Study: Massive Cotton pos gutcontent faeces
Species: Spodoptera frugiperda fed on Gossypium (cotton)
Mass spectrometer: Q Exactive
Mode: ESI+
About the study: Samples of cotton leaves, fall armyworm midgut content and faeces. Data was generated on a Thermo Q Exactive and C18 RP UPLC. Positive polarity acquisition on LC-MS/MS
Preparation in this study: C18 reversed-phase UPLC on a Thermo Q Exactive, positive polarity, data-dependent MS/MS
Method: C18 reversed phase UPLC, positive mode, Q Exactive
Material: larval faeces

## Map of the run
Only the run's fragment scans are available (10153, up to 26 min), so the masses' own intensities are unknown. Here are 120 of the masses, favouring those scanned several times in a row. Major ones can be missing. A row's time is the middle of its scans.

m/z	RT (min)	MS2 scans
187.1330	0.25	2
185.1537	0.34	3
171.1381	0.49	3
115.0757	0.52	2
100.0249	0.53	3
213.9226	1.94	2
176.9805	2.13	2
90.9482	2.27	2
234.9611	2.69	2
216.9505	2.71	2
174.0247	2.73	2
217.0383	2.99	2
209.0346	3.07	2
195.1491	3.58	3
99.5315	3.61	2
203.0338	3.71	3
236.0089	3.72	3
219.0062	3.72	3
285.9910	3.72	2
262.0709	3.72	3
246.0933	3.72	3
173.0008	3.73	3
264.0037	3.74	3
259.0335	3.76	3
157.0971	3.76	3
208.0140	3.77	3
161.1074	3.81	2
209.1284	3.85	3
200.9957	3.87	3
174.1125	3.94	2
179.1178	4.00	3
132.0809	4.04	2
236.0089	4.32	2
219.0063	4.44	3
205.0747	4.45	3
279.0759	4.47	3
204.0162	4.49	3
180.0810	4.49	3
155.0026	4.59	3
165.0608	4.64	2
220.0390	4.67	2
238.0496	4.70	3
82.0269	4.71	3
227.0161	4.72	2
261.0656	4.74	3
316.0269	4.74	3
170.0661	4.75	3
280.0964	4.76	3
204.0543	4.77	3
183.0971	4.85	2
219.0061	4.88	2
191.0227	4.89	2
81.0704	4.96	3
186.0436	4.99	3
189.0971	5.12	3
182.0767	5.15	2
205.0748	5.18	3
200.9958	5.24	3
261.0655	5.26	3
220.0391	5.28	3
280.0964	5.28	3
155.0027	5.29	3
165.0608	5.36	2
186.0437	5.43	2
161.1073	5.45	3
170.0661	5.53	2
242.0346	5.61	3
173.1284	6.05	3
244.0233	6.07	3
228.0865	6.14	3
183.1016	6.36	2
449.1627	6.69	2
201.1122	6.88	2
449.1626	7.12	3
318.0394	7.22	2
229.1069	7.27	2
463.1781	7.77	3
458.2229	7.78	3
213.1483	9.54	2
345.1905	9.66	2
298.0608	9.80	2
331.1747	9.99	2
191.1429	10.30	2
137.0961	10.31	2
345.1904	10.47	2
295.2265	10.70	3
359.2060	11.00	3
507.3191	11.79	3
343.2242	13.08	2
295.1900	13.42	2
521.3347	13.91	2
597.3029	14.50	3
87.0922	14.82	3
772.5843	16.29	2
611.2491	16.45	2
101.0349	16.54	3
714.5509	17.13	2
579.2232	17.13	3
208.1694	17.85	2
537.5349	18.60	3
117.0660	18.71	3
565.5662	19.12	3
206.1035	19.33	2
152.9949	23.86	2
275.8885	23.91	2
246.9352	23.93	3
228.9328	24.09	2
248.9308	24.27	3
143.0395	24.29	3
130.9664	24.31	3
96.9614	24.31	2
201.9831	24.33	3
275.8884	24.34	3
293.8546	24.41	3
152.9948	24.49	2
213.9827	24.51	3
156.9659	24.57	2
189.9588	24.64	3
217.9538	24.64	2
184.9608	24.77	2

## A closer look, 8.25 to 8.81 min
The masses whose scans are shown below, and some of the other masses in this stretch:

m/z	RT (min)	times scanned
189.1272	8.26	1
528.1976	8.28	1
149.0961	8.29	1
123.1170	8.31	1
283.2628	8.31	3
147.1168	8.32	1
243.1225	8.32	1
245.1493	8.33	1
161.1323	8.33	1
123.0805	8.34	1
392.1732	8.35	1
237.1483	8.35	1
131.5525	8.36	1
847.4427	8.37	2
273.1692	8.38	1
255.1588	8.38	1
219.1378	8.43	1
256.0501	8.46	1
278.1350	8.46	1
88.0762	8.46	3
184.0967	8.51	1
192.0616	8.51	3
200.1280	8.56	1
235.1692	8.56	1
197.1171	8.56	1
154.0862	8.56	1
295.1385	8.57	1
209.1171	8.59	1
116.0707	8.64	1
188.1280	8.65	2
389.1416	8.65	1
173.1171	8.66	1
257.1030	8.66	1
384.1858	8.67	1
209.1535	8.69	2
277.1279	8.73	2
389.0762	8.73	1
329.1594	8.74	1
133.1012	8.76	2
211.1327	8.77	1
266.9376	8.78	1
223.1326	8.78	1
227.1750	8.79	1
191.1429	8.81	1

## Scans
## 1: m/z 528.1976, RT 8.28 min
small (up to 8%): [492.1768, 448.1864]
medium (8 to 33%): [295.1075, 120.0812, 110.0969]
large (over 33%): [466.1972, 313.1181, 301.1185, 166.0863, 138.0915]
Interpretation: C26H30N3O9+; most likely C26H29N3O9 as [M+H]+. No structure assigned. Confidence 0.77.
Assigned peaks:
  110.0969 C7H12N+
  120.0812 C8H10N+
  138.0915 C8H12NO+
  166.0863 C9H12NO2+
  295.1075 C17H15N2O3+
  301.1185 C16H17N2O4+
  313.1181 C17H17N2O4+
  448.1864 C25H26N3O5+
  466.1972 C25H28N3O6+
  492.1768 C26H26N3O7+

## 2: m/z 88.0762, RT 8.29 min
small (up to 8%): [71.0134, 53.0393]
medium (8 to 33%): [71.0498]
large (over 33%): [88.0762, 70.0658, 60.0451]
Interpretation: C4H10NO+; most likely C4H9NO as [M+H]+. No structure assigned. Confidence 0.91.
Structure candidates for C4H9NO [M+H]+, most likely first:
  N-ethylacetamide, CCNC(C)=O (0.43)
  3-methylazetidin-2-ol, CC1CNC1O (0.06)
  1-methylazetidin-2-ol, CN1CCC1O (0.06)
  2-methylazetidin-2-ol, CC1(O)CCN1 (0.04)
  other (0.41)
Assigned peaks:
  60.0451 C2H6NO+
  70.0658 C4H8N+
  71.0498 C4H7O+
  88.0762 C4H10NO+ precursor

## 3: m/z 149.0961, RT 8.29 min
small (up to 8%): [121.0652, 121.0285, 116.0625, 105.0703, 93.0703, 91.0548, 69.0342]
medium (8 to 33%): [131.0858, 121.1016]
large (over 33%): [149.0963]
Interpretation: Ion formula C10H13O+; adduct and structure open. Confidence 1.00.
Assigned peaks:
  69.0342 C4H5O+
  91.0548 C7H7+
  93.0703 C7H9+
  105.0703 C8H9+
  116.0625 C9H8+•
  121.0652 C8H9O+
  121.1016 C9H13+
  131.0858 C10H11+
  149.0963 C10H13O+ precursor

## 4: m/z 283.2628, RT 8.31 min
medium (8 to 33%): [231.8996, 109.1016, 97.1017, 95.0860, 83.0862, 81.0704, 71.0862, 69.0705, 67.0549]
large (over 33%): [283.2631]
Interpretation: Ion formula C18H35O2+; adduct and structure open. Confidence 1.00.
Assigned peaks:
  67.0549 C5H7+
  69.0705 C5H9+
  71.0862 C5H11+
  81.0704 C6H9+
  83.0862 C6H11+
  95.0860 C7H11+
  97.1017 C7H13+
  109.1016 C8H13+
  283.2631 C18H35O2+ precursor

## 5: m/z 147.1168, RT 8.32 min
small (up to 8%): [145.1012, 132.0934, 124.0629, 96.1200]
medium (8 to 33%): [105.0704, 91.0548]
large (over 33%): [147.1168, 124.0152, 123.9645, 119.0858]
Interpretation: Ion formula probably C11H15+.

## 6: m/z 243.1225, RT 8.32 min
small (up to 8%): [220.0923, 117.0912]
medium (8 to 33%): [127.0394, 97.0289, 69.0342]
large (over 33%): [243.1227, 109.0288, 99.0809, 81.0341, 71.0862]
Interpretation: Ion formula C12H19O5+; adduct and structure open. Confidence 1.00.
Assigned peaks:
  69.0342 C4H5O+
  71.0862 C5H11+
  81.0341 C5H5O+
  97.0289 C5H5O2+
  99.0809 C6H11O+
  109.0288 C6H5O2+
  117.0912 C6H13O2+
  127.0394 C6H7O3+
  243.1227 C12H19O5+ precursor

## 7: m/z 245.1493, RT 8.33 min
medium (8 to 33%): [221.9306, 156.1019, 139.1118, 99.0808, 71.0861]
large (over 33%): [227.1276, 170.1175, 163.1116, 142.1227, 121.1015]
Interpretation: Ion formula probably C11H21N2O4+. Confidence 0.78.
Structure candidates for C11H20N2O4 [M+H]+, most likely first:
  CC(C)CCC(=O)NC(C)C(=O)NCC(=O)O (in silico) (0.04)
  2-[[4-oxo-4-(pentylamino)butanoyl]amino]acetic acid, CCCCCNC(=O)CCC(=O)NCC(=O)O (0.03)
  CC(=O)NCCCCCCC(=O)NCC(=O)O (in silico) (0.03)
  other (0.90)
Assigned peaks:
  71.0861 C5H11+
  99.0808 C6H11O+
  121.1015 C9H13+
  139.1118 C9H15O+
  142.1227 C8H16NO+
  156.1019 C8H14NO2+
  170.1175 C9H16NO2+

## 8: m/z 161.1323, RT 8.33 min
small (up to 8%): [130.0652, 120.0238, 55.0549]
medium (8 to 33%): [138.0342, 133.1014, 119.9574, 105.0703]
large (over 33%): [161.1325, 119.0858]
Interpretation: Ion formula C12H17+; adduct and structure open. Confidence 1.00.
Structure candidates for C12H18O [M+H-H2O]+, most likely first:
  1-ethenyl-2-methyl-5-prop-1-en-2-ylcyclohex-2-en-1-ol, C=CC1(O)CC(C(=C)C)CC=C1C (0.12)
  CC1(C)C2CC=C(C3(O)CC3)C1C2 (0.12)
  2-ethenyl-6-ethylidenebicyclo[2.2.2]octan-2-ol, C=CC1(O)CC2CCC1C(=CC)C2 (0.06)
  3-(6,6-dimethyl-2-bicyclo[3.1.1]hept-2-enyl)prop-2-en-1-ol, CC1(C)C2CC=C(C=CCO)C1C2 (0.04)
  other (0.66)
Assigned peaks:
  55.0549 C4H7+
  105.0703 C8H9+
  119.0858 C9H11+
  133.1014 C10H13+
  161.1325 C12H17+ precursor

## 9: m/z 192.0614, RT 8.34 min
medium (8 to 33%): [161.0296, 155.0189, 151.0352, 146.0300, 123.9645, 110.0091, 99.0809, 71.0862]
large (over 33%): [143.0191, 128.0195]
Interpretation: No formula scored well. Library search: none.

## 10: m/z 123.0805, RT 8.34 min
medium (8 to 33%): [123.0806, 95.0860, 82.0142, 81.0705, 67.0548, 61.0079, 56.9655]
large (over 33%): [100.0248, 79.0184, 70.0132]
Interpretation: C8H11O+; most likely C8H10O as [M+H]+. No structure assigned. Confidence 0.95.
Assigned peaks:
  67.0548 C5H7+
  79.0184 C5H3O+
  81.0705 C6H9+
  95.0860 C7H11+
  123.0806 C8H11O+ precursor

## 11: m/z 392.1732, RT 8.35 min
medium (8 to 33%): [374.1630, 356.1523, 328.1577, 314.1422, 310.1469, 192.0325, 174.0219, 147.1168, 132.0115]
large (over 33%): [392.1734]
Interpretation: Ion formula C17H30NO7S+; adduct and structure open. Confidence 0.94. Class: Carboxylic acids and derivatives.
Assigned peaks:
  132.0115 C4H6NO2S+
  147.1168 C11H15+
  174.0219 C6H8NO3S+
  192.0325 C6H10NO4S+
  310.1469 C16H24NO3S+
  314.1422 C15H24NO4S+
  328.1577 C16H26NO4S+
  356.1523 C17H26NO5S+
  374.1630 C17H28NO6S+
  392.1734 C17H30NO7S+ precursor

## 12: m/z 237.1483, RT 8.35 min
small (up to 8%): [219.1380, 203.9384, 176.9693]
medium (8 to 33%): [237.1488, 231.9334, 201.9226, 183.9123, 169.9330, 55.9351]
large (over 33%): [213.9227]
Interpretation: Ion formula C14H21O3+; adduct and structure open. This ion alone may not settle the call. Much of the strong signal is not assigned to this ion.

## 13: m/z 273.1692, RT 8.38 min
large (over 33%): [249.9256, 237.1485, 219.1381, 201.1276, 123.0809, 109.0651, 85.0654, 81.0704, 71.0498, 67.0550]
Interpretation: Ion formula probably C14H25O5+. Confidence 0.89.
Assigned peaks:
  67.0550 C5H7+
  71.0498 C4H7O+
  81.0704 C6H9+
  85.0654 C5H9O+
  109.0651 C7H9O+
  123.0809 C8H11O+
  201.1276 C14H17O+
  219.1381 C14H19O2+
  237.1485 C14H21O3+

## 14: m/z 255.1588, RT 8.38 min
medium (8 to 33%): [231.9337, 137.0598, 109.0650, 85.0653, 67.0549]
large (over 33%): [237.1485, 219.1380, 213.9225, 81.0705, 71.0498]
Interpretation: Ion formula C14H23O4+; adduct and structure open. Confidence 0.99.
Assigned peaks:
  67.0549 C5H7+
  71.0498 C4H7O+
  81.0705 C6H9+
  85.0653 C5H9O+
  109.0650 C7H9O+
  137.0598 C8H9O2+
  219.1380 C14H19O2+
  237.1485 C14H21O3+

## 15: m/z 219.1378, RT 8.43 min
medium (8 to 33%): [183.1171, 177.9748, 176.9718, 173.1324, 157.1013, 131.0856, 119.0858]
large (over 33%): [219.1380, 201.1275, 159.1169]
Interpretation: Ion formula C14H19O2+; adduct and structure open. Confidence 1.00.
Assigned peaks:
  119.0858 C9H11+
  131.0856 C10H11+
  157.1013 C12H13+
  159.1169 C12H15+
  173.1324 C13H17+
  183.1171 C14H15+
  201.1275 C14H17O+
  219.1380 C14H19O2+ precursor

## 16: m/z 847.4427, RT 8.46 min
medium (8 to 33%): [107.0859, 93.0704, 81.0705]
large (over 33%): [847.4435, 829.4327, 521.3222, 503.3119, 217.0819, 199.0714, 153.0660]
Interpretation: Fragments with one fitting formula: 153.0660 C7H9N2O2+, 107.0859 C8H11+, 93.0704 C7H9+, 81.0705 C6H9+. No formula scored well. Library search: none.

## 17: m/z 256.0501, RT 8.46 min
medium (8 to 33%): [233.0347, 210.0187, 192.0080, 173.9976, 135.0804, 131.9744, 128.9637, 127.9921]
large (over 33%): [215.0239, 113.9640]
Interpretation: Likely iron adduct ion: FeC9H16N2O3+. Confidence 0.86.

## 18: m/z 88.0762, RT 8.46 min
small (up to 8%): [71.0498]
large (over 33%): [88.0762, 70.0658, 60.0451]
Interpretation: C4H10NO+; most likely C4H9NO as [M+H]+. No structure assigned. Confidence 0.91.
Structure candidates for C4H9NO [M+H]+, most likely first:
  N-ethylacetamide, CCNC(C)=O (0.43)
  3-methylazetidin-2-ol, CC1CNC1O (0.06)
  1-methylazetidin-2-ol, CN1CCC1O (0.06)
  2-methylazetidin-2-ol, CC1(O)CCN1 (0.04)
  other (0.41)
Assigned peaks:
  60.0451 C2H6NO+
  70.0658 C4H8N+
  71.0498 C4H7O+
  88.0762 C4H10NO+ precursor

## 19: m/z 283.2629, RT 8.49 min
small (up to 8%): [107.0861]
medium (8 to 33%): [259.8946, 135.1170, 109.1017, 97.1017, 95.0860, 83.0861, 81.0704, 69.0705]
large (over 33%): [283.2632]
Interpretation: Ion formula C18H35O2+; adduct and structure open. Confidence 1.00.
Assigned peaks:
  69.0705 C5H9+
  81.0704 C6H9+
  83.0861 C6H11+
  95.0860 C7H11+
  97.1017 C7H13+
  107.0861 C8H11+
  109.1017 C8H13+
  135.1170 C10H15+
  283.2632 C18H35O2+ precursor

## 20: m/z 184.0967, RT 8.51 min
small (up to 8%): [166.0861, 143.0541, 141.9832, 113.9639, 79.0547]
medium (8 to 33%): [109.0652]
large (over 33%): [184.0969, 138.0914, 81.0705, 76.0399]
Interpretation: C9H14NO3+; most likely C9H13NO3 as [M+H]+. No structure assigned. Confidence 0.91. Class: Carboxylic acids and derivatives.
Structure candidates for C9H13NO3 [M+H]+, most likely first:
  3,4,5,6-Tetrahydrohippuric acid, O=C(O)C=NC(=O)C1CCCCC1 (0.12)
  2-(hept-6-ynoylamino)acetic acid, C#CCCCCC(=O)NCC(=O)O (in silico) (0.04)
  other (0.84)
Assigned peaks:
  76.0399 C2H6NO2+
  79.0547 C6H7+
  81.0705 C6H9+
  109.0652 C7H9O+
  138.0914 C8H12NO+
  166.0861 C9H12NO2+
  184.0969 C9H14NO3+ precursor

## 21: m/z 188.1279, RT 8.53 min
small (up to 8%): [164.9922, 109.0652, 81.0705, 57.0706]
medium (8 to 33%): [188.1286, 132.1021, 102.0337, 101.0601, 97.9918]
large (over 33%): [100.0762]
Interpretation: Ion formula C9H18NO3+; adduct and structure open. Confidence 0.99.
Assigned peaks:
  57.0706 C4H9+
  81.0705 C6H9+
  100.0762 C5H10NO+
  101.0601 C5H9O2+
  109.0652 C7H9O+
  132.1021 C6H14NO2+
  188.1286 C9H18NO3+ precursor

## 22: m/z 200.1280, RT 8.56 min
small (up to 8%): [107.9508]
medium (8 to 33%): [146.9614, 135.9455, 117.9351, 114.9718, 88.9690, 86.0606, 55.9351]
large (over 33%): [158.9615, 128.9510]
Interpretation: Ion formula C10H18NO3+; adduct and structure open. Much of the strong signal is not assigned to this ion.

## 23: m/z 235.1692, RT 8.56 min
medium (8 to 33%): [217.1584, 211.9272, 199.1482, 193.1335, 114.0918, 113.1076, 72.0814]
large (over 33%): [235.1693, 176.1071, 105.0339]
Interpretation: C15H23O2+; most likely C15H22O2 as [M+H]+. No structure assigned.

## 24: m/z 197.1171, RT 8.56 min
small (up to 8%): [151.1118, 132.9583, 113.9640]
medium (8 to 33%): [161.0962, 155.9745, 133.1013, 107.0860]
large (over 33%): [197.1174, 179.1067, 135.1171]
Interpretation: [M+H]+, C11H16O3, CC1(C)CC(O)CC2(C)OC(=O)C=C12, Loliolide [level 2]. Compound class: Benzofurans.
Assigned peaks:
  107.0860 C8H11+
  133.1013 C10H13+
  135.1171 C10H15+
  151.1118 C10H15O+
  161.0962 C11H13O+
  179.1067 C11H15O2+
  197.1174 C11H17O3+ precursor

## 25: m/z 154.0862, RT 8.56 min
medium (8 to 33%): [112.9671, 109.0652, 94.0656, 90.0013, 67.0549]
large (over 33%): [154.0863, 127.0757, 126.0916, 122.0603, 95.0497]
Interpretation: Ion formula C8H12NO2+; adduct and structure open. Confidence 1.00.
Assigned peaks:
  67.0549 C5H7+
  94.0656 C6H8N+
  95.0497 C6H7O+
  109.0652 C7H9O+
  122.0603 C7H8NO+
  126.0916 C7H12NO+
  127.0757 C7H11O2+
  154.0863 C8H12NO2+ precursor

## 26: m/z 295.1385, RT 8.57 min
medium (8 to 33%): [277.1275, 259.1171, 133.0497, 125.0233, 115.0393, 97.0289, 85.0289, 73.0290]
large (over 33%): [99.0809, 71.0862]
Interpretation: C12H23O8+; most likely C12H22O8 as [M+H]+. No structure assigned. Confidence 0.99.
Assigned peaks:
  71.0862 C5H11+
  73.0290 C3H5O2+
  85.0289 C4H5O2+
  97.0289 C5H5O2+
  99.0809 C6H11O+
  115.0393 C5H7O3+
  125.0233 C6H5O3+
  133.0497 C5H9O4+

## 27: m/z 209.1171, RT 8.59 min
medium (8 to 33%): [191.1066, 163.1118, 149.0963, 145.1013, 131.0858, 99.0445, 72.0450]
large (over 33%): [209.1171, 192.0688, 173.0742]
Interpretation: Ion formula C12H17O3+; adduct and structure open. Confidence 0.99.
Assigned peaks:
  99.0445 C5H7O2+
  131.0858 C10H11+
  145.1013 C11H13+
  149.0963 C10H13O+
  163.1118 C11H15O+
  191.1066 C12H15O2+
  209.1171 C12H17O3+ precursor

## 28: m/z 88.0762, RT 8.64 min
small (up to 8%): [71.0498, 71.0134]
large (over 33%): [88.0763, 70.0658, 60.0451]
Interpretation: C4H10NO+; most likely C4H9NO as [M+H]+. No structure assigned. Confidence 0.91.
Structure candidates for C4H9NO [M+H]+, most likely first:
  N-ethylacetamide, CCNC(C)=O (0.43)
  3-methylazetidin-2-ol, CC1CNC1O (0.06)
  1-methylazetidin-2-ol, CN1CCC1O (0.06)
  2-methylazetidin-2-ol, CC1(O)CCN1 (0.04)
  other (0.41)
Assigned peaks:
  60.0451 C2H6NO+
  70.0658 C4H8N+
  71.0498 C4H7O+
  88.0763 C4H10NO+ precursor

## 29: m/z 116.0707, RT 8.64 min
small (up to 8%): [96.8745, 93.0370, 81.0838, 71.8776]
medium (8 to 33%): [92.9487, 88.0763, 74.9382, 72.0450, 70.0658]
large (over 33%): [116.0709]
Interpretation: Ion formula probably C5H10NO2+. This spectrum alone may not be enough to confirm it.

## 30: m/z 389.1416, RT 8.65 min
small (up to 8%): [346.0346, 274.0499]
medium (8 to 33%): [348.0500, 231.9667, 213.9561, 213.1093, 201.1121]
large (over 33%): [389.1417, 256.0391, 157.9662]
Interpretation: Ion formula C15H26NaO10+; adduct and structure open. This ion alone may not settle the call.

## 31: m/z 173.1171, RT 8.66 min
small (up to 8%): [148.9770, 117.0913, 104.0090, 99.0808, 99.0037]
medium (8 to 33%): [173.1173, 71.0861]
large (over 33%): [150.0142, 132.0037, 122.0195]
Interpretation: Ion formula probably C9H17O3+. This ion alone may not settle the call. Much of the strong signal is not assigned to this ion.

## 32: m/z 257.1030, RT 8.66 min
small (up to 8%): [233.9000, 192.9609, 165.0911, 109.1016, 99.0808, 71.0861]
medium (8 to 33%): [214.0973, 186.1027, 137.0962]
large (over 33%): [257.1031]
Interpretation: C13H13N4O2+; most likely C13H12N4O2 as [M+H]+. No structure assigned.

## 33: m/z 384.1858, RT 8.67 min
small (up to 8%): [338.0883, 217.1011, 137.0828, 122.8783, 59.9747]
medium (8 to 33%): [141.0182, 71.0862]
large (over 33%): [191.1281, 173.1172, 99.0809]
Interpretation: C15H30NO10+; most likely C15H26O10 as [M+NH4]+. No structure assigned. Confidence 0.97. Class: Fatty Acyls.
Assigned peaks:
  71.0862 C5H11+
  99.0809 C6H11O+
  141.0182 C6H5O4+
  173.1172 C9H17O3+
  191.1281 C9H19O4+

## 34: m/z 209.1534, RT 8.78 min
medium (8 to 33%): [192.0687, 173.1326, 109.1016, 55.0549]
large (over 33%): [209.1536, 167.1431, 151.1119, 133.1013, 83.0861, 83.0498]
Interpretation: Ion formula C13H21O2+; adduct and structure open. Confidence 1.00.
Assigned peaks:
  55.0549 C4H7+
  83.0498 C5H7O+
  83.0861 C6H11+
  109.1016 C8H13+
  133.1013 C10H13+
  151.1119 C10H15O+
  167.1431 C11H19O+
  173.1326 C13H17+
  209.1536 C13H21O2+ precursor

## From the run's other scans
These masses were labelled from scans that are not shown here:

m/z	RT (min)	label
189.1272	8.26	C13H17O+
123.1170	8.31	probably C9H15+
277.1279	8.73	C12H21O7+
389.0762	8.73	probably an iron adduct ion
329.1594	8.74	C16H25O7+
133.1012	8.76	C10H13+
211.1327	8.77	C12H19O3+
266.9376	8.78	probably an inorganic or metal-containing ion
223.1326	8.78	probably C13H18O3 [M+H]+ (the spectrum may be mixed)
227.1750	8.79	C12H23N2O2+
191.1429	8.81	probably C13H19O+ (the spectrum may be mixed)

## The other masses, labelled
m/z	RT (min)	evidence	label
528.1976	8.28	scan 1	probably C26H29N3O9 [M+H]+
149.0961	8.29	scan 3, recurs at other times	C10H13O+ (perhaps background, or a peak's tail)
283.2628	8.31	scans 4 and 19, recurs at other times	C18H35O2+ (perhaps background, or a peak's tail)
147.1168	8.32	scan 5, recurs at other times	tentatively C11H15+ (perhaps background, or a peak's tail)
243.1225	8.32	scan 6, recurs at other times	C12H19O5+ (perhaps background, or a peak's tail)
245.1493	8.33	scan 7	tentatively C11H21N2O4+
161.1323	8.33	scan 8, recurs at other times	C12H17+ (perhaps background, or a peak's tail)
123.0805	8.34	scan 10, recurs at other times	probably C8H10O [M+H]+ (perhaps background, or a peak's tail)
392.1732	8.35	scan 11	C17H30NO7S+
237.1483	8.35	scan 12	probably C14H21O3+ (the spectrum may be mixed)
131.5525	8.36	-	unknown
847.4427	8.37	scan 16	unknown
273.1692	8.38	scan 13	tentatively C14H25O5+
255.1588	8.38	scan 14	C14H23O4+
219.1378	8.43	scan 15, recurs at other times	C14H19O2+ (perhaps background, or a peak's tail)
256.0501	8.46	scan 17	probably an iron adduct ion
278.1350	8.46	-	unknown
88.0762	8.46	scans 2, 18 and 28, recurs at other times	probably C4H9NO [M+H]+ (perhaps background, or a peak's tail)
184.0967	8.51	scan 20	probably C9H13NO3 [M+H]+
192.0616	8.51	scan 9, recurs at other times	unknown (perhaps background, or a peak's tail)
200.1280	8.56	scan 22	probably C10H18NO3+ (the spectrum may be mixed)
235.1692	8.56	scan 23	probably C15H22O2 [M+H]+
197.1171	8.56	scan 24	putatively Loliolide, C11H16O3 [M+H]+
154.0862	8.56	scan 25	C8H12NO2+
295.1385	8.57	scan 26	probably C12H22O8 [M+H]+
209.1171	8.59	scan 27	C12H17O3+
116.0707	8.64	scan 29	tentatively C5H10NO2+
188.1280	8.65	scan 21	C9H18NO3+
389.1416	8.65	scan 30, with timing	probably [M+Na]+ of the molecule that gives 384.1858 (C15H26O10)
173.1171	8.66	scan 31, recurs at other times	tentatively C9H17O3+ (the spectrum may be mixed) (perhaps background, or a peak's tail)
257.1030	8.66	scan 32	probably C13H12N4O2 [M+H]+
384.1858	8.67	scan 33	probably C15H26O10 [M+NH4]+
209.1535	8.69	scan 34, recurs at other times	C13H21O2+ (perhaps background, or a peak's tail)

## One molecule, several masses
- At 8.67 min, 2 masses probably come from one molecule, C15H26O10: 384.1858 [M+NH4]+ and 389.1416 [M+Na]+.